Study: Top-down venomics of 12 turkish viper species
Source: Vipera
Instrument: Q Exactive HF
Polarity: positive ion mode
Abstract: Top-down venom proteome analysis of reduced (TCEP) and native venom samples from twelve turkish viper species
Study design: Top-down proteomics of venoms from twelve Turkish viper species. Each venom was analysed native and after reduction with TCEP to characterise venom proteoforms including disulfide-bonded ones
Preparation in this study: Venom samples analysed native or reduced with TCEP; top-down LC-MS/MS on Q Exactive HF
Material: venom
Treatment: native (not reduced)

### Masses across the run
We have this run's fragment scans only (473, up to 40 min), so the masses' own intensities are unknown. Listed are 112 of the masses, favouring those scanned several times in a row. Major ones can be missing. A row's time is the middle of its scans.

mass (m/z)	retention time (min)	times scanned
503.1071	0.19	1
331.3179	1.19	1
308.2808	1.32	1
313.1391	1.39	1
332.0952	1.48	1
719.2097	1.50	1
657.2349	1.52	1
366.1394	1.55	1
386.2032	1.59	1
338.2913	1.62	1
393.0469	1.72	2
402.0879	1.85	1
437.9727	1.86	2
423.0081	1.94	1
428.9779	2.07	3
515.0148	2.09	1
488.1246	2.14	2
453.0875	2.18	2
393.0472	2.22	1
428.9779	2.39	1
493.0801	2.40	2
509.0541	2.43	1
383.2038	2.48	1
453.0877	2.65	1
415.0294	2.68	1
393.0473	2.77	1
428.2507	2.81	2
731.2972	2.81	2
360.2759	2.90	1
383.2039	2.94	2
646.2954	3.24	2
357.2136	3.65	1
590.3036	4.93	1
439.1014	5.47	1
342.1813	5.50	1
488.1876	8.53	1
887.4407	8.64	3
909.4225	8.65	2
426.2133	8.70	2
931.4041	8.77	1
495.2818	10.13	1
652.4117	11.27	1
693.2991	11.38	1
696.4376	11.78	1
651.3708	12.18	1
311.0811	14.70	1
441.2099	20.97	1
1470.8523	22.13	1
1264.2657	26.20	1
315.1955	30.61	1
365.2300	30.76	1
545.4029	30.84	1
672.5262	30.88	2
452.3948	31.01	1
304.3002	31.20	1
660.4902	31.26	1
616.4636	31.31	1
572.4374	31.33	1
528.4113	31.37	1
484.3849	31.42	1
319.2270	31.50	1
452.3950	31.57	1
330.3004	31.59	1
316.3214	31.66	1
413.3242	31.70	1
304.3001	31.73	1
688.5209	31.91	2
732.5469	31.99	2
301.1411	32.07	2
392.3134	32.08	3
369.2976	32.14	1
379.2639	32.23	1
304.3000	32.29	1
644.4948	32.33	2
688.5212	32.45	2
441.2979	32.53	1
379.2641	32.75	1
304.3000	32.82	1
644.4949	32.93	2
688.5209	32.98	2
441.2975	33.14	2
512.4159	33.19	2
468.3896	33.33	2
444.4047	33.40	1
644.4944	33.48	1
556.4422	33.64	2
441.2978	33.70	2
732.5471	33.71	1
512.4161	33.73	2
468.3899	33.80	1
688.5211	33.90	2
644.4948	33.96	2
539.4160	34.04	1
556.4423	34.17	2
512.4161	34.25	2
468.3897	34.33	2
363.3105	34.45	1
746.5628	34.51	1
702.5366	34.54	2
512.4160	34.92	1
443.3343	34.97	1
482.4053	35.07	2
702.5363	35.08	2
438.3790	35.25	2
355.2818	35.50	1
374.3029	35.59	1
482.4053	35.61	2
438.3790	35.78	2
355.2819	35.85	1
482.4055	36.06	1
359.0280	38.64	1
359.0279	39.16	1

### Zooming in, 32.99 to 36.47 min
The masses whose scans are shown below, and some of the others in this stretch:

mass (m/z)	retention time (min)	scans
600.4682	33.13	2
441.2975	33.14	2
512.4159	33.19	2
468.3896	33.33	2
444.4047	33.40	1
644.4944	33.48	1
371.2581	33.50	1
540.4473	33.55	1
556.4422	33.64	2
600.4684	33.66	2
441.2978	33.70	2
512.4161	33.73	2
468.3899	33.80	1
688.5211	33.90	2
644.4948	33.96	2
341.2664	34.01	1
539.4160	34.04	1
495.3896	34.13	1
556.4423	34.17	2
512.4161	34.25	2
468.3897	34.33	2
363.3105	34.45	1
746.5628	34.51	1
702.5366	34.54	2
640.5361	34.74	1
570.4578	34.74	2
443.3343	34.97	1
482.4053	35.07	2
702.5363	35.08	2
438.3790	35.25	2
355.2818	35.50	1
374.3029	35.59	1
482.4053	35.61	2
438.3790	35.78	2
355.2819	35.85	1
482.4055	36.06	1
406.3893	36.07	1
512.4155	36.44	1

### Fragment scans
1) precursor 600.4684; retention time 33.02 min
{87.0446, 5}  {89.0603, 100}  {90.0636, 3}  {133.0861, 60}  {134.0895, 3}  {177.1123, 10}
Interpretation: [M+NH4]+ of C30H62O10: Polidocanol, CCCCCCCCCCCCOCCOCCOCCOCCOCCOCCOCCOCCOCCO, or an isomer much like it. Confidence 0.98. Likely class: Organooxygen compounds.
Ranked candidates for C30H62O10 [M+NH4]+: Polidocanol, CCCCCCCCCCCCOCCOCCOCCOCCOCCOCCOCCOCCOCCO (0.44) | none of these (0.56)
Peak formulas, by exact mass: m/z 87.0446 C4H7O2+ | m/z 89.0603 C4H9O2+ | m/z 133.0861 C6H13O3+ | m/z 177.1123 C8H17O4+

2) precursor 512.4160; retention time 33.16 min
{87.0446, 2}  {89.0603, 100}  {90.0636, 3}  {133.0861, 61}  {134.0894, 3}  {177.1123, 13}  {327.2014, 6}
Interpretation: Likely formula C26H54O8 ([M+NH4]+, ion C26H58NO8+). Confidence 0.96. Likely class: Organooxygen compounds.
Peak formulas, by exact mass: m/z 89.0603 C4H9O2+ | m/z 133.0861 C6H13O3+ | m/z 177.1123 C8H17O4+ | m/z 327.2014 C14H31O8+

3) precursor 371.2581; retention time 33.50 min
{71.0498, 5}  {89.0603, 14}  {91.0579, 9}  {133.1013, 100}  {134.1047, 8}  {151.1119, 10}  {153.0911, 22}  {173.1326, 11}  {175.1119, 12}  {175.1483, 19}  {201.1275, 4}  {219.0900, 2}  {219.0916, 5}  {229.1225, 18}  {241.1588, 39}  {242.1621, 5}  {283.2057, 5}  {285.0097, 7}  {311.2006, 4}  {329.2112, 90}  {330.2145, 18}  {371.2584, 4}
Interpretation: Composition C24H35O3+; not identified further. Confidence 0.95.
Peak formulas, by exact mass: m/z 71.0498 C4H7O+ | m/z 133.1013 C10H13+ | m/z 151.1119 C10H15O+ | m/z 153.0911 C9H13O2+ | m/z 173.1326 C13H17+ | m/z 175.1119 C12H15O+ | m/z 175.1483 C13H19+ | m/z 201.1275 C14H17O+ | m/z 229.1225 C15H17O2+ | m/z 241.1588 C17H21O+ | m/z 283.2057 C20H27O+ (loss of C4H8O2) | m/z 329.2112 C21H29O3+ (loss of C3H6) | m/z 371.2584 precursor

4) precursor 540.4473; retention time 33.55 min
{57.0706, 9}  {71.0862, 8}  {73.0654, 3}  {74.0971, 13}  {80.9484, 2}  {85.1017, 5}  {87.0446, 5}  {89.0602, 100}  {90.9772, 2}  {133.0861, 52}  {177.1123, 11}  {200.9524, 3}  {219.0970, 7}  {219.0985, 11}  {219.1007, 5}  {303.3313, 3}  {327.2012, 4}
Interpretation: Likely formula C28H58O8 ([M+NH4]+, ion C28H62NO8+). Confidence 0.91. Likely class: Organooxygen compounds.
Ranked candidates for C28H58O8 [M+NH4]+: CCCCCCCCCCCCCCOCCOCCOCCOCCOCCOCCOCCO (0.21) | CCCCCCCCCCCCC(C)OCCOCCOCCOCCOCCOCCOCCO (in silico) (0.08) | none of these (0.71)
Peak formulas, by exact mass: m/z 57.0706 C4H9+ | m/z 71.0862 C5H11+ | m/z 85.1017 C6H13+ | m/z 87.0446 C4H7O2+ | m/z 327.2012 C14H31O8+

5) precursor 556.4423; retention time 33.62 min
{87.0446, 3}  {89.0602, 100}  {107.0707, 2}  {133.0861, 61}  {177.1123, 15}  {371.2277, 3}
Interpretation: Likely formula C28H58O9 ([M+NH4]+, ion C28H62NO9+). Confidence 0.96. Likely class: Organooxygen compounds.
Ranked candidates for C28H58O9 [M+NH4]+: Octaethylene glycol monododecyl ether, CCCCCCCCCCCCOCCOCCOCCOCCOCCOCCOCCOCCO (0.62) | none of these (0.38)
Peak formulas, by exact mass: m/z 89.0602 C4H9O2+ | m/z 133.0861 C6H13O3+ | m/z 177.1123 C8H17O4+

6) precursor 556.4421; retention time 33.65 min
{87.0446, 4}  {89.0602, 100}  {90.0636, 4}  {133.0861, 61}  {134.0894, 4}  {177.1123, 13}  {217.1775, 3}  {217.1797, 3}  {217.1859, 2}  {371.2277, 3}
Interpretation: Likely formula C28H58O9 ([M+NH4]+, ion C28H62NO9+). Confidence 0.95. Likely class: Organooxygen compounds.
Ranked candidates for C28H58O9 [M+NH4]+: Octaethylene glycol monododecyl ether, CCCCCCCCCCCCOCCOCCOCCOCCOCCOCCOCCOCCO (0.61) | none of these (0.39)
Peak formulas, by exact mass: m/z 87.0446 C4H7O2+ | m/z 89.0602 C4H9O2+ | m/z 133.0861 C6H13O3+ | m/z 177.1123 C8H17O4+

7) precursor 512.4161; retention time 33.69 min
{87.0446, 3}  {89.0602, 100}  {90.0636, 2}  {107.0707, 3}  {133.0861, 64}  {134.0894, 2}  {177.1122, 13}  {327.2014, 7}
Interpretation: Likely formula C26H54O8 ([M+NH4]+, ion C26H58NO8+). Confidence 0.93. Likely class: Organooxygen compounds.
Ranked candidates for C26H54O8 [M+NH4]+: Dodecylheptaglycol, CCCCCCCCCCCCOCCOCCOCCOCCOCCOCCOCCO (0.25) | CCCCCCCCCCC(C)OCCOCCOCCOCCOCCOCCOCCO (in silico) (0.04) | none of these (0.71)
Peak formulas, by exact mass: m/z 89.0602 C4H9O2+ | m/z 133.0861 C6H13O3+ | m/z 177.1122 C8H17O4+ | m/z 327.2014 C14H31O8+

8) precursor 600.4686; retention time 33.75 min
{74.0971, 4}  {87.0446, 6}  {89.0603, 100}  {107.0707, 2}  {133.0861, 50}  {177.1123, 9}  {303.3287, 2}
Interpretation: [M+NH4]+ of C30H62O10: Polidocanol, CCCCCCCCCCCCOCCOCCOCCOCCOCCOCCOCCOCCOCCO, or an isomer much like it. Confidence 0.98. Likely class: Organooxygen compounds.
Ranked candidates for C30H62O10 [M+NH4]+: Polidocanol, CCCCCCCCCCCCOCCOCCOCCOCCOCCOCCOCCOCCOCCO (0.44) | none of these (0.56)
Peak formulas, by exact mass: m/z 87.0446 C4H7O2+ | m/z 89.0603 C4H9O2+ | m/z 133.0861 C6H13O3+ | m/z 177.1123 C8H17O4+

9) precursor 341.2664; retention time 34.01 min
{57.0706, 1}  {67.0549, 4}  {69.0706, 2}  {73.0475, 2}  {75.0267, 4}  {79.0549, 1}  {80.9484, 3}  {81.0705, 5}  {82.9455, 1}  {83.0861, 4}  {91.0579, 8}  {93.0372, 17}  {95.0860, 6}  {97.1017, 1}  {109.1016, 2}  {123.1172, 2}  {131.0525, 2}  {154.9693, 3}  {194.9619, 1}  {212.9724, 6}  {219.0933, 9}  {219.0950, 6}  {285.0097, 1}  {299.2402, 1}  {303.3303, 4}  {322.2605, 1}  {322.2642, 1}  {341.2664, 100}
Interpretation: Fragments with one fitting formula: 123.1172 C9H15+, 109.1016 C8H13+, 97.1017 C7H13+, 95.0860 C7H11+, 83.0861 C6H11+, 81.0705 C6H9+, 79.0549 C6H7+, 69.0706 C5H9+, 67.0549 C5H7+, 57.0706 C4H9+. No confident formula. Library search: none.

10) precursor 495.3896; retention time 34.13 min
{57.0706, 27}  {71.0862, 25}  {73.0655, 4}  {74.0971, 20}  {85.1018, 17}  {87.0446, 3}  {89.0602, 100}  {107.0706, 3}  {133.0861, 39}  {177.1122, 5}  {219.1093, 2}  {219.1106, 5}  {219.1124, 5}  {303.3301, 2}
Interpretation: Composition C26H55O8+; not identified further. Confidence 0.94. Likely class: Organooxygen compounds.
Peak formulas, by exact mass: m/z 57.0706 C4H9+ | m/z 71.0862 C5H11+ | m/z 73.0655 C4H9O+ | m/z 85.1018 C6H13+ | m/z 89.0602 C4H9O2+ | m/z 133.0861 C6H13O3+ | m/z 177.1122 C8H17O4+

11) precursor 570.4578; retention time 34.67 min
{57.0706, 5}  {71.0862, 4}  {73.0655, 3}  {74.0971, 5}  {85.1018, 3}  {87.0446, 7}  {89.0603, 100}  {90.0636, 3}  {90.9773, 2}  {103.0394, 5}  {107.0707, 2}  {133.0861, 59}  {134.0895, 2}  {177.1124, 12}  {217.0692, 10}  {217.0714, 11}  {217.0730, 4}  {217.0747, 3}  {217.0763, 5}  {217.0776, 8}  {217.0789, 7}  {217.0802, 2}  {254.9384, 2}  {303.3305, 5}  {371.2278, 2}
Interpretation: Best ion formula, uncertain: C29H64NO9+. Confidence 0.83. Likely class: Organooxygen compounds.
Peak formulas, by exact mass: m/z 57.0706 C4H9+ | m/z 87.0446 C4H7O2+ | m/z 89.0603 C4H9O2+ | m/z 103.0394 C4H7O3+ | m/z 133.0861 C6H13O3+ | m/z 177.1124 C8H17O4+ | m/z 217.0714 C9H13O6+

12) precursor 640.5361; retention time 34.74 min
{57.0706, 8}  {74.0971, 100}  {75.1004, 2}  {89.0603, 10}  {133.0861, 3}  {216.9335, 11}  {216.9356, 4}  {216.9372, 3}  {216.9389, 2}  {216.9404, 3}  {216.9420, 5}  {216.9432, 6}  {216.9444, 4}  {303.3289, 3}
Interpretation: Fragments with one fitting formula: 89.0603 C4H9O2+, 74.0971 C4H12N+, 57.0706 C4H9+. No confident formula. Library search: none.

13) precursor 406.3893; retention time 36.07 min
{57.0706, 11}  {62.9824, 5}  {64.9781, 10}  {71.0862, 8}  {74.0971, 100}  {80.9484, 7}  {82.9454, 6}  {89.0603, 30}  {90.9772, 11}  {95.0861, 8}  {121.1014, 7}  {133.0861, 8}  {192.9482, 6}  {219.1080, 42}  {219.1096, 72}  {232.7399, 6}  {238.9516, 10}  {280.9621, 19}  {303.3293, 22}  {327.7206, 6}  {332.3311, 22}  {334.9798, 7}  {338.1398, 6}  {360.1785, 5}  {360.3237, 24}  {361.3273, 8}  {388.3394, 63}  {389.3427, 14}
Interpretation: Fragments with one fitting formula: 133.0861 C6H13O3+, 121.1014 C9H13+, 95.0861 C7H11+, 89.0603 C4H9O2+, 74.0971 C4H12N+, 71.0862 C5H11+, 57.0706 C4H9+. Often a marker: 89.0603 (polyethylene glycol unit); isomers are possible. No confident formula. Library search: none.

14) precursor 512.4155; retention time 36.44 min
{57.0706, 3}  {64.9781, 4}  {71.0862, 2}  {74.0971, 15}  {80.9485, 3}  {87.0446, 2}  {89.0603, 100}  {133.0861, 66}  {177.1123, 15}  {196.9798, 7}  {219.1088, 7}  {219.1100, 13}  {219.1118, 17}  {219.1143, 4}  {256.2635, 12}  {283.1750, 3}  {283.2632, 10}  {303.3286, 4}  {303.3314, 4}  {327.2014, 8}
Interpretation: [M+NH4]+ of C26H54O8; a weak lead is Dodecylheptaglycol, CCCCCCCCCCCCOCCOCCOCCOCCOCCOCCOCCO or something close to it. Confidence 0.52. Likely class: Organooxygen compounds.
Ranked candidates for C26H54O8 [M+NH4]+: Dodecylheptaglycol, CCCCCCCCCCCCOCCOCCOCCOCCOCCOCCOCCO (0.34) | none of these (0.66)
Peak formulas, by exact mass: m/z 89.0603 C4H9O2+ | m/z 133.0861 C6H13O3+ | m/z 177.1123 C8H17O4+ | m/z 256.2635 C16H34NO+ | m/z 327.2014 C14H31O8+

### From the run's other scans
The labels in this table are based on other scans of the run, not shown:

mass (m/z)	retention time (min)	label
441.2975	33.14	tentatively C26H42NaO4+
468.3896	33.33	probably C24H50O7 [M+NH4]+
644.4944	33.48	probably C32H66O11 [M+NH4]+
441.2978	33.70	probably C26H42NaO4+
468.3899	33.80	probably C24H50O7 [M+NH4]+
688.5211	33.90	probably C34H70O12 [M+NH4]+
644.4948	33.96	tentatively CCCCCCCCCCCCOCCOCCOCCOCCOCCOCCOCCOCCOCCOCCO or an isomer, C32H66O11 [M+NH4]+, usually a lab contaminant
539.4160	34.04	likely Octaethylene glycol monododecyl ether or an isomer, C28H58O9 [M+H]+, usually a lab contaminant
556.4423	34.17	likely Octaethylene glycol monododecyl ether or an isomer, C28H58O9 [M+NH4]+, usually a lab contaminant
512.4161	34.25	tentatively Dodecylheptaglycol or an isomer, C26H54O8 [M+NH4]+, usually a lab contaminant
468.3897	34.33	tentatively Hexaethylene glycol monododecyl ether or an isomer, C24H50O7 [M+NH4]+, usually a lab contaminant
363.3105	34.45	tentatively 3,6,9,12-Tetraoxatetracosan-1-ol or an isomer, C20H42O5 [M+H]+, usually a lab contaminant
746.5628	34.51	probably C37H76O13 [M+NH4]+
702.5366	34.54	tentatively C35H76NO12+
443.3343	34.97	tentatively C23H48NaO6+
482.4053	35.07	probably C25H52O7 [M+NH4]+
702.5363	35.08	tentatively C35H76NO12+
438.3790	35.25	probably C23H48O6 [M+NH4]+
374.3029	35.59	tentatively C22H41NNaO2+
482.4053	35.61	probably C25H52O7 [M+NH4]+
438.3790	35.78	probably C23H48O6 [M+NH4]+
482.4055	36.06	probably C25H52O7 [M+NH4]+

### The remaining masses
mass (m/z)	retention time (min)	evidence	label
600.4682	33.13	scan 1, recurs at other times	Polidocanol or an isomer, C30H62O10 [M+NH4]+, usually a lab contaminant (perhaps background, or a peak's tail)
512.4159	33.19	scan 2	probably C26H54O8 [M+NH4]+
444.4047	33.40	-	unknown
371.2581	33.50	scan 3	C24H35O3+
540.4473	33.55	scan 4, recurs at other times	probably C28H58O8 [M+NH4]+ (perhaps background, or a peak's tail)
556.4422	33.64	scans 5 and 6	probably C28H58O9 [M+NH4]+
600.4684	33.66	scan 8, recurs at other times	Polidocanol or an isomer, C30H62O10 [M+NH4]+, usually a lab contaminant (perhaps background, or a peak's tail)
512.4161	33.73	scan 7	probably C26H54O8 [M+NH4]+
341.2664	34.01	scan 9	unknown
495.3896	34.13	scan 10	C26H55O8+
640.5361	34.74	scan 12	unknown
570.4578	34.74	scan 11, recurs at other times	tentatively C29H64NO9+ (perhaps background, or a peak's tail)
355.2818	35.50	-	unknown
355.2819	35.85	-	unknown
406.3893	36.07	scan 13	unknown
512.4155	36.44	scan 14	tentatively Dodecylheptaglycol or an isomer, C26H54O8 [M+NH4]+, usually a lab contaminant